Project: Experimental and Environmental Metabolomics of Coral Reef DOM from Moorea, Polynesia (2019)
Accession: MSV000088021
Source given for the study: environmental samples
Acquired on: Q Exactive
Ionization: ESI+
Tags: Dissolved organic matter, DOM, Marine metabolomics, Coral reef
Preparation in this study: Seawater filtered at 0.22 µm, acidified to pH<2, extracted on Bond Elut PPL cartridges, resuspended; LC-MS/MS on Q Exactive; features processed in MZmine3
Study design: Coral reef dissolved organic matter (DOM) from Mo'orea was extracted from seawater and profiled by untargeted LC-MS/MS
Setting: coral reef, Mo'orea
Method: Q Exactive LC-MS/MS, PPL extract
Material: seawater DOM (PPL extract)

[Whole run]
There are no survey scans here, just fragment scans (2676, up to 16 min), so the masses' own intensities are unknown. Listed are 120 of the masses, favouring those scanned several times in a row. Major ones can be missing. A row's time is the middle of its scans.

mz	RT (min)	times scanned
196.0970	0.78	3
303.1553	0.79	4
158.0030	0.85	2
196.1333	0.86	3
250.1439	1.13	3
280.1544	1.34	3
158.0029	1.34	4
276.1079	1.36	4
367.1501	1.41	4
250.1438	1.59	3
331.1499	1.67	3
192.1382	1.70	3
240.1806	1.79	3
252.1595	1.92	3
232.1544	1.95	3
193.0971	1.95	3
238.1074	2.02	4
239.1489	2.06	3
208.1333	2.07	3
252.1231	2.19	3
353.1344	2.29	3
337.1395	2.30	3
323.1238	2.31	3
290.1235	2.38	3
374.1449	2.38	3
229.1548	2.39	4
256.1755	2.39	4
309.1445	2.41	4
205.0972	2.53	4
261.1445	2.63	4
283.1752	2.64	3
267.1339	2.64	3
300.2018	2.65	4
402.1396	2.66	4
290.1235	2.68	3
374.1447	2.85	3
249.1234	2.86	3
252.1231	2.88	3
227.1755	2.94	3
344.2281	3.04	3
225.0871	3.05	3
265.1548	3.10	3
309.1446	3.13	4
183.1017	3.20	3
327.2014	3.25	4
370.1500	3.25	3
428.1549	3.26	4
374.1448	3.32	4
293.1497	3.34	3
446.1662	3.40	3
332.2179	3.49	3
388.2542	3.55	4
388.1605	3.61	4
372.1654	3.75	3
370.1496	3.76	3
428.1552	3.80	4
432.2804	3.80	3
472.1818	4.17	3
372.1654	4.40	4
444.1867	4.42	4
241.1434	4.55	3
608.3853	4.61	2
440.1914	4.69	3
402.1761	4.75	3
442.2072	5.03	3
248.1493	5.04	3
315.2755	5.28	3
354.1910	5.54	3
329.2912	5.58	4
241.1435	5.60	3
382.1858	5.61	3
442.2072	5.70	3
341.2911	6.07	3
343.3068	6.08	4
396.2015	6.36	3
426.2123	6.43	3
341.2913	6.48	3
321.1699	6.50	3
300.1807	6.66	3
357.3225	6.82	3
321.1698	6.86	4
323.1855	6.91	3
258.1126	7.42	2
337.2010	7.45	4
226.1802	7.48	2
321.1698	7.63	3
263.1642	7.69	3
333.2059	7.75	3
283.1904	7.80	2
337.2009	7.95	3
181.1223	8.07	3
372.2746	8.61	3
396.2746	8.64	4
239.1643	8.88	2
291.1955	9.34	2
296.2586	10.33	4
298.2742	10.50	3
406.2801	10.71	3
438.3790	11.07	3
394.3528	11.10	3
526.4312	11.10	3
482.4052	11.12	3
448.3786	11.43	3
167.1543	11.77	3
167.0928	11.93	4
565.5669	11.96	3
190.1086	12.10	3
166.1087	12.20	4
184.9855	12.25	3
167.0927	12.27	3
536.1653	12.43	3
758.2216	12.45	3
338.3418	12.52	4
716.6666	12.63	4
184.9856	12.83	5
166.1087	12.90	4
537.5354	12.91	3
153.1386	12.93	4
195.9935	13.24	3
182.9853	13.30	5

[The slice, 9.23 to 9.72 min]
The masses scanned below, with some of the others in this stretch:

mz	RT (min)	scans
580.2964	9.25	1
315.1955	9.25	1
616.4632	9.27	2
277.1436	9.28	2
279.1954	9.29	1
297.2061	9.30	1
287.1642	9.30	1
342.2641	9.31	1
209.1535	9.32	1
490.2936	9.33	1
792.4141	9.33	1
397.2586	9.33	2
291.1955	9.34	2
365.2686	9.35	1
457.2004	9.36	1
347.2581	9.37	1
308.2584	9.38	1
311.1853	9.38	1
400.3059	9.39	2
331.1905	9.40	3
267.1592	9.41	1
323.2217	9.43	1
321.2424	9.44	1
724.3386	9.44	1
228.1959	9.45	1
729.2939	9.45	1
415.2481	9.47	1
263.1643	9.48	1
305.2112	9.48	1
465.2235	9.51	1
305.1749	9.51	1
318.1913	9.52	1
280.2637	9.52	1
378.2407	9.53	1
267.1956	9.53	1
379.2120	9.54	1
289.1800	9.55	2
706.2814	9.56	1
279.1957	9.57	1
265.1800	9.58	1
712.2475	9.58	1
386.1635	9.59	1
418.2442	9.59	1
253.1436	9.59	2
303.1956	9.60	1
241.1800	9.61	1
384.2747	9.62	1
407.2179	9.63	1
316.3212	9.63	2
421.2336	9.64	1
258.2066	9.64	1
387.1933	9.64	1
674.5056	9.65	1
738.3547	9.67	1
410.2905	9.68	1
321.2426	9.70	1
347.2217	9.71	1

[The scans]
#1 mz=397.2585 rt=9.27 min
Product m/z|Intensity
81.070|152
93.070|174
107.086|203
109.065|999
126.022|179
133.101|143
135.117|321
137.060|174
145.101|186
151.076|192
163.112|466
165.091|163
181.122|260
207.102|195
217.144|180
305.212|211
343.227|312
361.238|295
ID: Ion formula C22H37O6+; adduct and structure open.
Peaks:
- 361.238 C22H33O4+
- 343.227 C22H31O3+
- 305.212 C19H29O3+
- 217.144 C11H21O4+
- 207.102 C12H15O3+
- 181.122 C11H17O2+
- 165.091 C10H13O2+
- 163.112 C11H15O+
- 151.076 C9H11O2+
- 145.101 C11H13+
- 137.060 C8H9O2+
- 135.117 C10H15+
- 133.101 C10H13+
- 109.065 C7H9O+
- 107.086 C8H11+
- 93.070 C7H9+
- 81.070 C6H9+

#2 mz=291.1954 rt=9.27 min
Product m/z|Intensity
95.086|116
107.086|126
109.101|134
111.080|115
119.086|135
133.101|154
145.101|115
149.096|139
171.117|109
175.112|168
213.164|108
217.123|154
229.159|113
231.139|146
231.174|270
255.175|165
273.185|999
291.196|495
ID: C18H27O3+; most likely C18H26O3 as [M+H]+. No structure assigned.
Peaks:
- 291.196 C18H27O3+ (precursor)
- 273.185 C18H25O2+
- 255.175 C18H23O+
- 231.174 C16H23O+
- 231.139 C15H19O2+
- 229.159 C16H21O+
- 217.123 C14H17O2+
- 213.164 C16H21+
- 175.112 C12H15O+
- 171.117 C13H15+
- 149.096 C10H13O+
- 145.101 C11H13+
- 133.101 C10H13+
- 119.086 C9H11+
- 111.080 C7H11O+
- 109.101 C8H13+
- 107.086 C8H11+
- 95.086 C7H11+

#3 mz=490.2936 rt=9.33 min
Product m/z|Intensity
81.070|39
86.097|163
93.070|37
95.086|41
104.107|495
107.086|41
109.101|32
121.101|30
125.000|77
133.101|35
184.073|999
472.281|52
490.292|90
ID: Lipid: LPC 16:3 (C24H44NO7P, [M+H]+). The chain is known only by its carbons and double bonds.
Peaks:
- 490.292 C24H45NO7P+ (precursor)
- 184.073 C5H15NO4P+
- 125.000 C2H6O4P+
- 107.086 C8H11+
- 104.107 C5H14NO+
- 95.086 C7H11+
- 86.097 C5H12N+

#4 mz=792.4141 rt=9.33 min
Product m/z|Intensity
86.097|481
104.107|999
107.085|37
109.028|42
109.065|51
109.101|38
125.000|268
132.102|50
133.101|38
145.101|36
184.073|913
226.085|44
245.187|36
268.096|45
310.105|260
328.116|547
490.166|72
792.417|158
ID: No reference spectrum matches. Formula: undetermined. Low-mass fragments fit 132.102 C6H14NO2+, 109.065 C7H9O+, 104.107 C5H14NO+, 86.097 C5H12N+. Often a marker: 104.107 (choline); isomers are possible.

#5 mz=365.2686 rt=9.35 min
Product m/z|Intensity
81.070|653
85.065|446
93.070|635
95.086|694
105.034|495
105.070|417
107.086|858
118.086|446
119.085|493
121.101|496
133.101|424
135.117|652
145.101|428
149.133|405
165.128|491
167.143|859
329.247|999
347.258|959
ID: Ion formula C22H37O4+; adduct and structure open.
Peaks:
- 347.258 C22H35O3+
- 329.247 C22H33O2+
- 167.143 C11H19O+
- 165.128 C11H17O+
- 149.133 C11H17+
- 145.101 C11H13+
- 135.117 C10H15+
- 133.101 C10H13+
- 121.101 C9H13+
- 119.085 C9H11+
- 107.086 C8H11+
- 105.070 C8H9+
- 105.034 C7H5O+
- 95.086 C7H11+
- 93.070 C7H9+
- 85.065 C5H9O+
- 81.070 C6H9+

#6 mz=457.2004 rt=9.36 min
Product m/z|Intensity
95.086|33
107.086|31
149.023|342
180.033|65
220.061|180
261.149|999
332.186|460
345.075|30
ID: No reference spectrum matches. Ranked ion formulas (unconfirmed): C21H33N2O7S+, score 0.66. Under C21H33N2O7S+: peaks explained: 332.186 C19H26NO4+, 261.149 C16H21O3+, 220.061 C11H10NO4+, 180.033 C5H10NO4S+, 149.023 C8H5O3+.

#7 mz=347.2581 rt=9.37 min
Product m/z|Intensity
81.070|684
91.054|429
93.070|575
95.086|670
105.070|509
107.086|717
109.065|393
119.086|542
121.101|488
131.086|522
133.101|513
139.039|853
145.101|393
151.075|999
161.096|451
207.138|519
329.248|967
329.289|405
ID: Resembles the [M+H]+ spectrum of terpestacin (CC1=CCC2(C)C(=O)C(=O)C(=C(C)CO)C2CCC(C)C(O)CCC(C)=CCC1, m/z 403.2843); the precursor differs by -C3H4O. (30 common, 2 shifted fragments) Likely C22H34O3, observed as [M+H]+. The scaffold is a hypothesis.
Peaks:
- 329.248 C22H33O2+
- 161.096 C11H13O+
- 151.075 C9H11O2+
- 145.101 C11H13+
- 133.101 C10H13+
- 131.086 C10H11+
- 121.101 C9H13+
- 119.086 C9H11+
- 107.086 C8H11+
- 105.070 C8H9+
- 95.086 C7H11+
- 93.070 C7H9+
- 91.054 C7H7+
- 81.070 C6H9+

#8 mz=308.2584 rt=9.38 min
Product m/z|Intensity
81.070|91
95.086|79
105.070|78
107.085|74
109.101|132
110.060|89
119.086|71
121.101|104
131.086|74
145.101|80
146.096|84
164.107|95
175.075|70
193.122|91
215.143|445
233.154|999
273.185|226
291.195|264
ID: C19H34NO2+; most likely C19H30O2 as [M+NH4]+. No structure assigned. Much of the strong signal is not assigned to this ion.

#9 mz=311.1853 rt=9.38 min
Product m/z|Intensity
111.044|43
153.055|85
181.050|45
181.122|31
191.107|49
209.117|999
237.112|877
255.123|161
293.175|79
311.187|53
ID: C17H27O5+; most likely C17H26O5 as [M+H]+. No structure assigned.
Peaks:
- 311.187 C17H27O5+ (precursor)
- 293.175 C17H25O4+
- 255.123 C13H19O5+
- 237.112 C13H17O4+
- 209.117 C12H17O3+
- 191.107 C12H15O2+
- 181.050 C9H9O4+
- 153.055 C8H9O3+
- 111.044 C6H7O2+

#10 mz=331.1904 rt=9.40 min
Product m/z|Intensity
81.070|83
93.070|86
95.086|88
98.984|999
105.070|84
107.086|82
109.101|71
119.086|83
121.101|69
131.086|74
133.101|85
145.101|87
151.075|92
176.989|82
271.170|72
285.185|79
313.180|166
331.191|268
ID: Ion formula C20H27O4+; adduct and structure open. Much of the strong signal is not assigned to this ion.

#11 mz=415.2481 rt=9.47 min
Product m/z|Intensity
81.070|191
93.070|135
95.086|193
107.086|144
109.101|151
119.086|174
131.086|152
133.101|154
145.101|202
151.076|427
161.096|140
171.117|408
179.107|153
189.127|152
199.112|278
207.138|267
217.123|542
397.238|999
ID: Ion formula C25H35O5+; adduct and structure open.
Peaks:
- 397.238 C25H33O4+
- 217.123 C14H17O2+
- 207.138 C13H19O2+
- 199.112 C14H15O+
- 189.127 C13H17O+
- 179.107 C11H15O2+
- 171.117 C13H15+
- 161.096 C11H13O+
- 151.076 C9H11O2+
- 145.101 C11H13+
- 133.101 C10H13+
- 131.086 C10H11+
- 119.086 C9H11+
- 109.101 C8H13+
- 107.086 C8H11+
- 95.086 C7H11+
- 93.070 C7H9+
- 81.070 C6H9+

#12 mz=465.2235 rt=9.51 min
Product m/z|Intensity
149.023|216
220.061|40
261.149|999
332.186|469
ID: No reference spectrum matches. Ranked ion formulas (unconfirmed): C23H33N2O8+, score 0.74. Under C23H33N2O8+: peaks explained: 332.186 C19H26NO4+, 261.149 C16H21O3+, 220.061 C11H10NO4+, 149.023 C8H5O3+.

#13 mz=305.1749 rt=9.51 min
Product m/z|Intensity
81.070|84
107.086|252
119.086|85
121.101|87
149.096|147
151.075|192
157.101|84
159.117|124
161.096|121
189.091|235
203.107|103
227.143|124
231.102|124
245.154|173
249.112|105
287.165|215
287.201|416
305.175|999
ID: Ion formula C18H25O4+; adduct and structure open.
Peaks:
- 305.175 C18H25O4+ (precursor)
- 287.165 C18H23O3+
- 249.112 C14H17O4+
- 245.154 C16H21O2+
- 231.102 C14H15O3+
- 227.143 C16H19O+
- 203.107 C13H15O2+
- 189.091 C12H13O2+
- 161.096 C11H13O+
- 159.117 C12H15+
- 157.101 C12H13+
- 151.075 C9H11O2+
- 149.096 C10H13O+
- 121.101 C9H13+
- 119.086 C9H11+
- 107.086 C8H11+
- 81.070 C6H9+

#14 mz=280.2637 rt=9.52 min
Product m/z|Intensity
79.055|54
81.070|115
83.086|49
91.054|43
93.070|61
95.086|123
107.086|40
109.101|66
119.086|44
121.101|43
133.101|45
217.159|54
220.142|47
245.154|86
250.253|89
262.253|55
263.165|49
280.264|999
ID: Tentatively the lipid SPB 18:2;O2 (C18H35NO2, [M+H-H2O]+).
Peaks:
- 280.264 C18H34NO+ (precursor)
- 262.253 C18H32N+
- 250.253 C17H32N+
- 133.101 C10H13+
- 121.101 C9H13+
- 119.086 C9H11+
- 109.101 C8H13+
- 107.086 C8H11+
- 95.086 C7H11+
- 93.070 C7H9+
- 91.054 C7H7+
- 83.086 C6H11+
- 81.070 C6H9+
- 79.055 C6H7+

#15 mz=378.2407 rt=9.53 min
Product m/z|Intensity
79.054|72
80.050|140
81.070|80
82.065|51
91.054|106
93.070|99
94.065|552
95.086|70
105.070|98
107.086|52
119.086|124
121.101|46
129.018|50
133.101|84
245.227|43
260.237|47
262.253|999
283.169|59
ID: Ion formula C18H37NO5P+; adduct and structure open. Much of the strong signal is not assigned to this ion.

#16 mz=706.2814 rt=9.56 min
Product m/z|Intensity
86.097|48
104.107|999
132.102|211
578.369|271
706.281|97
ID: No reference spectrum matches. Formula: undetermined. Low-mass fragments fit 132.102 C6H14NO2+, 104.107 C5H14NO+. Often a marker: 104.107 (choline); isomers are possible.

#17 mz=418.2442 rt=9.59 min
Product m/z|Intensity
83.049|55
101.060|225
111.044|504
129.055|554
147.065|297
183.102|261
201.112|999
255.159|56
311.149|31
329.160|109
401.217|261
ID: [M+NH4]+ of C20H32O8. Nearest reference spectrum (AA-BD)2 cylic, O=C1CCCCC(=O)OCCCCOC(=O)CCCCC(=O)OCCCCO1; the fit is partial, so an isomer is as likely.
Peaks:
- 401.217 C20H33O8+
- 255.159 C14H23O4+
- 201.112 C10H17O4+
- 183.102 C10H15O3+
- 147.065 C6H11O4+
- 129.055 C6H9O3+
- 111.044 C6H7O2+
- 101.060 C5H9O2+
- 83.049 C5H7O+

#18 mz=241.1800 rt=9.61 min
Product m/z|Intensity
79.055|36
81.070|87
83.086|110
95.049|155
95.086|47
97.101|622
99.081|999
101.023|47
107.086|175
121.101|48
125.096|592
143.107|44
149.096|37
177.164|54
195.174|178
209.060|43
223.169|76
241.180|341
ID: Ion formula C14H25O3+; adduct and structure open.
Peaks:
- 241.180 C14H25O3+ (precursor)
- 223.169 C14H23O2+
- 195.174 C13H23O+
- 177.164 C13H21+
- 143.107 C8H15O2+
- 125.096 C8H13O+
- 121.101 C9H13+
- 107.086 C8H11+
- 101.023 C4H5O3+
- 99.081 C6H11O+
- 97.101 C7H13+
- 95.086 C7H11+
- 95.049 C6H7O+
- 83.086 C6H11+
- 81.070 C6H9+

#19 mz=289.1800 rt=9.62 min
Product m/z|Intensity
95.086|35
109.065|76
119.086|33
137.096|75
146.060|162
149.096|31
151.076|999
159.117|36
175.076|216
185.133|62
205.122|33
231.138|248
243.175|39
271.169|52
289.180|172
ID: Ion formula C18H25O3+; adduct and structure open.
Peaks:
- 289.180 C18H25O3+ (precursor)
- 271.169 C18H23O2+
- 231.138 C15H19O2+
- 185.133 C14H17+
- 175.076 C11H11O2+
- 151.076 C9H11O2+
- 137.096 C9H13O+
- 109.065 C7H9O+

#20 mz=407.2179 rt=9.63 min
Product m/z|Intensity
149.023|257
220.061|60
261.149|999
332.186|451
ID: C21H31N2O6+; most likely C21H30N2O6 as [M+H]+. No structure assigned.
Peaks:
- 332.186 C19H26NO4+
- 261.149 C16H21O3+
- 220.061 C11H10NO4+
- 149.023 C8H5O3+

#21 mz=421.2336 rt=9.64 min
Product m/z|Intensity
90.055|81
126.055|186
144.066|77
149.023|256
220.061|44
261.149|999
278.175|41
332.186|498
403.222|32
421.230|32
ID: C22H33N2O6+; most likely C22H32N2O6 as [M+H]+. No structure assigned.
Peaks:
- 421.230 C22H33N2O6+ (precursor)
- 332.186 C19H26NO4+
- 278.175 C16H24NO3+
- 261.149 C16H21O3+
- 220.061 C11H10NO4+
- 149.023 C8H5O3+
- 144.066 C6H10NO3+
- 126.055 C6H8NO2+
- 90.055 C3H8NO2+

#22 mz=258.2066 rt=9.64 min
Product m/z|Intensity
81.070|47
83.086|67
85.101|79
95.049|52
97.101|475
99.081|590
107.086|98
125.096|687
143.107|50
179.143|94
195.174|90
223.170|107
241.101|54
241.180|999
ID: Ion formula C14H28NO3+; adduct and structure open.
Peaks:
- 241.180 C14H25O3+
- 223.170 C14H23O2+
- 195.174 C13H23O+
- 179.143 C12H19O+
- 143.107 C8H15O2+
- 125.096 C8H13O+
- 107.086 C8H11+
- 99.081 C6H11O+
- 97.101 C7H13+
- 95.049 C6H7O+
- 85.101 C6H13+
- 83.086 C6H11+
- 81.070 C6H9+

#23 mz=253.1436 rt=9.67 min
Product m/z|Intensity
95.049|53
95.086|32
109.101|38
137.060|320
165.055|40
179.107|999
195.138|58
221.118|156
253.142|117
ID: C14H21O4+; most likely C14H20O4 as [M+H]+. No structure assigned.
Peaks:
- 253.142 C14H21O4+ (precursor)
- 221.118 C13H17O3+
- 195.138 C12H19O2+
- 179.107 C11H15O2+
- 165.055 C9H9O3+
- 137.060 C8H9O2+
- 95.049 C6H7O+

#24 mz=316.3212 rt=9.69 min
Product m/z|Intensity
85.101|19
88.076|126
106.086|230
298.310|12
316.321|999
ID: Ion formula C19H42NO2+; adduct and structure open.
Peaks:
- 316.321 C19H42NO2+ (precursor)
- 298.310 C19H40NO+
- 85.101 C6H13+

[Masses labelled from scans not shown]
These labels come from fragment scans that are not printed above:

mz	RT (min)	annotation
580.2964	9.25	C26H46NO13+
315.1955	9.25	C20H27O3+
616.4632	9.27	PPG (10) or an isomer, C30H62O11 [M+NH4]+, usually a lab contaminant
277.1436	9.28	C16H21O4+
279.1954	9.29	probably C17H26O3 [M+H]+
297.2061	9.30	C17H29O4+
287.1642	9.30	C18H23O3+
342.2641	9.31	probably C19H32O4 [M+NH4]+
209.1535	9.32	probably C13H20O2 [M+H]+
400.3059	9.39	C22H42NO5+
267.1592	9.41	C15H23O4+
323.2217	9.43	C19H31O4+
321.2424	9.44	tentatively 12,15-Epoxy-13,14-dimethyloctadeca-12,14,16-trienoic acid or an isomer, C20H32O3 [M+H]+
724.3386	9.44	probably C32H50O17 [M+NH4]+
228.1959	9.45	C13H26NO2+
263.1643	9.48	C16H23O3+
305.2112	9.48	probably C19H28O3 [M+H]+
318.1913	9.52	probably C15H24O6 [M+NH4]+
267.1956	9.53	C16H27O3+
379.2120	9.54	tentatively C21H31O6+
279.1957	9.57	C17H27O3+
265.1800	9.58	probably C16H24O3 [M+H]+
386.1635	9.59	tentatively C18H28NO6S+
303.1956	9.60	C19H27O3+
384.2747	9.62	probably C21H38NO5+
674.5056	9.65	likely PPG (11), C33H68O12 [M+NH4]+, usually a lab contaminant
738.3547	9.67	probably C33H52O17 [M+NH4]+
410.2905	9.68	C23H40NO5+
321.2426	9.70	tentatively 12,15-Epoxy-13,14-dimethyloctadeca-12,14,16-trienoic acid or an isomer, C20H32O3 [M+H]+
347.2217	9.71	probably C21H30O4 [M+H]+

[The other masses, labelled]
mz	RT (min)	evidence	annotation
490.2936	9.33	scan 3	LPC 16:3, C24H44NO7P [M+H]+
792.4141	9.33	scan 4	not assigned
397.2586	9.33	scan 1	C22H37O6+
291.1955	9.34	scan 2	probably C18H26O3 [M+H]+
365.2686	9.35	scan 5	C22H37O4+
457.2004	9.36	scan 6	not assigned
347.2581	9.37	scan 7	probably C22H34O3 [M+H]+
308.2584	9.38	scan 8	probably C19H30O2 [M+NH4]+ (the spectrum may be mixed)
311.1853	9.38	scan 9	probably C17H26O5 [M+H]+
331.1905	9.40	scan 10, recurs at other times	probably C20H27O4+ (the spectrum may be mixed) (perhaps background, or a peak's tail)
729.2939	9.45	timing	probably [M+Na]+ of the molecule that gives 724.3386 (C32H50O17)
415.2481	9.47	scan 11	C25H35O5+
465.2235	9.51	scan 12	not assigned
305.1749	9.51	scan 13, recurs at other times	C18H25O4+ (perhaps background, or a peak's tail)
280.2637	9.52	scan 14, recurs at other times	tentatively SPB 18:2;O2, C18H35NO2 [M+H-H2O]+ (perhaps background, or a peak's tail)
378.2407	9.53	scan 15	probably C18H37NO5P+ (the spectrum may be mixed)
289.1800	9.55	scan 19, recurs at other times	C18H25O3+ (perhaps background, or a peak's tail)
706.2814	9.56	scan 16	not assigned
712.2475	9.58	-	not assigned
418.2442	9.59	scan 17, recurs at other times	tentatively (AA-BD)2 cylic or an isomer, C20H32O8 [M+NH4]+, usually a lab contaminant (perhaps background, or a peak's tail)
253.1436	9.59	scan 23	probably C14H20O4 [M+H]+
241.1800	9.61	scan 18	C14H25O3+
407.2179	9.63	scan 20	probably C21H30N2O6 [M+H]+
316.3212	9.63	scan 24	C19H42NO2+
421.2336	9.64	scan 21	probably C22H32N2O6 [M+H]+
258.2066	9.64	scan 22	C14H28NO3+
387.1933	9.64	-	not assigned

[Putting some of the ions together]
- At 9.44 min, 2 masses probably come from one molecule, C32H50O17: 724.3386 [M+NH4]+ and 729.2939 [M+Na]+.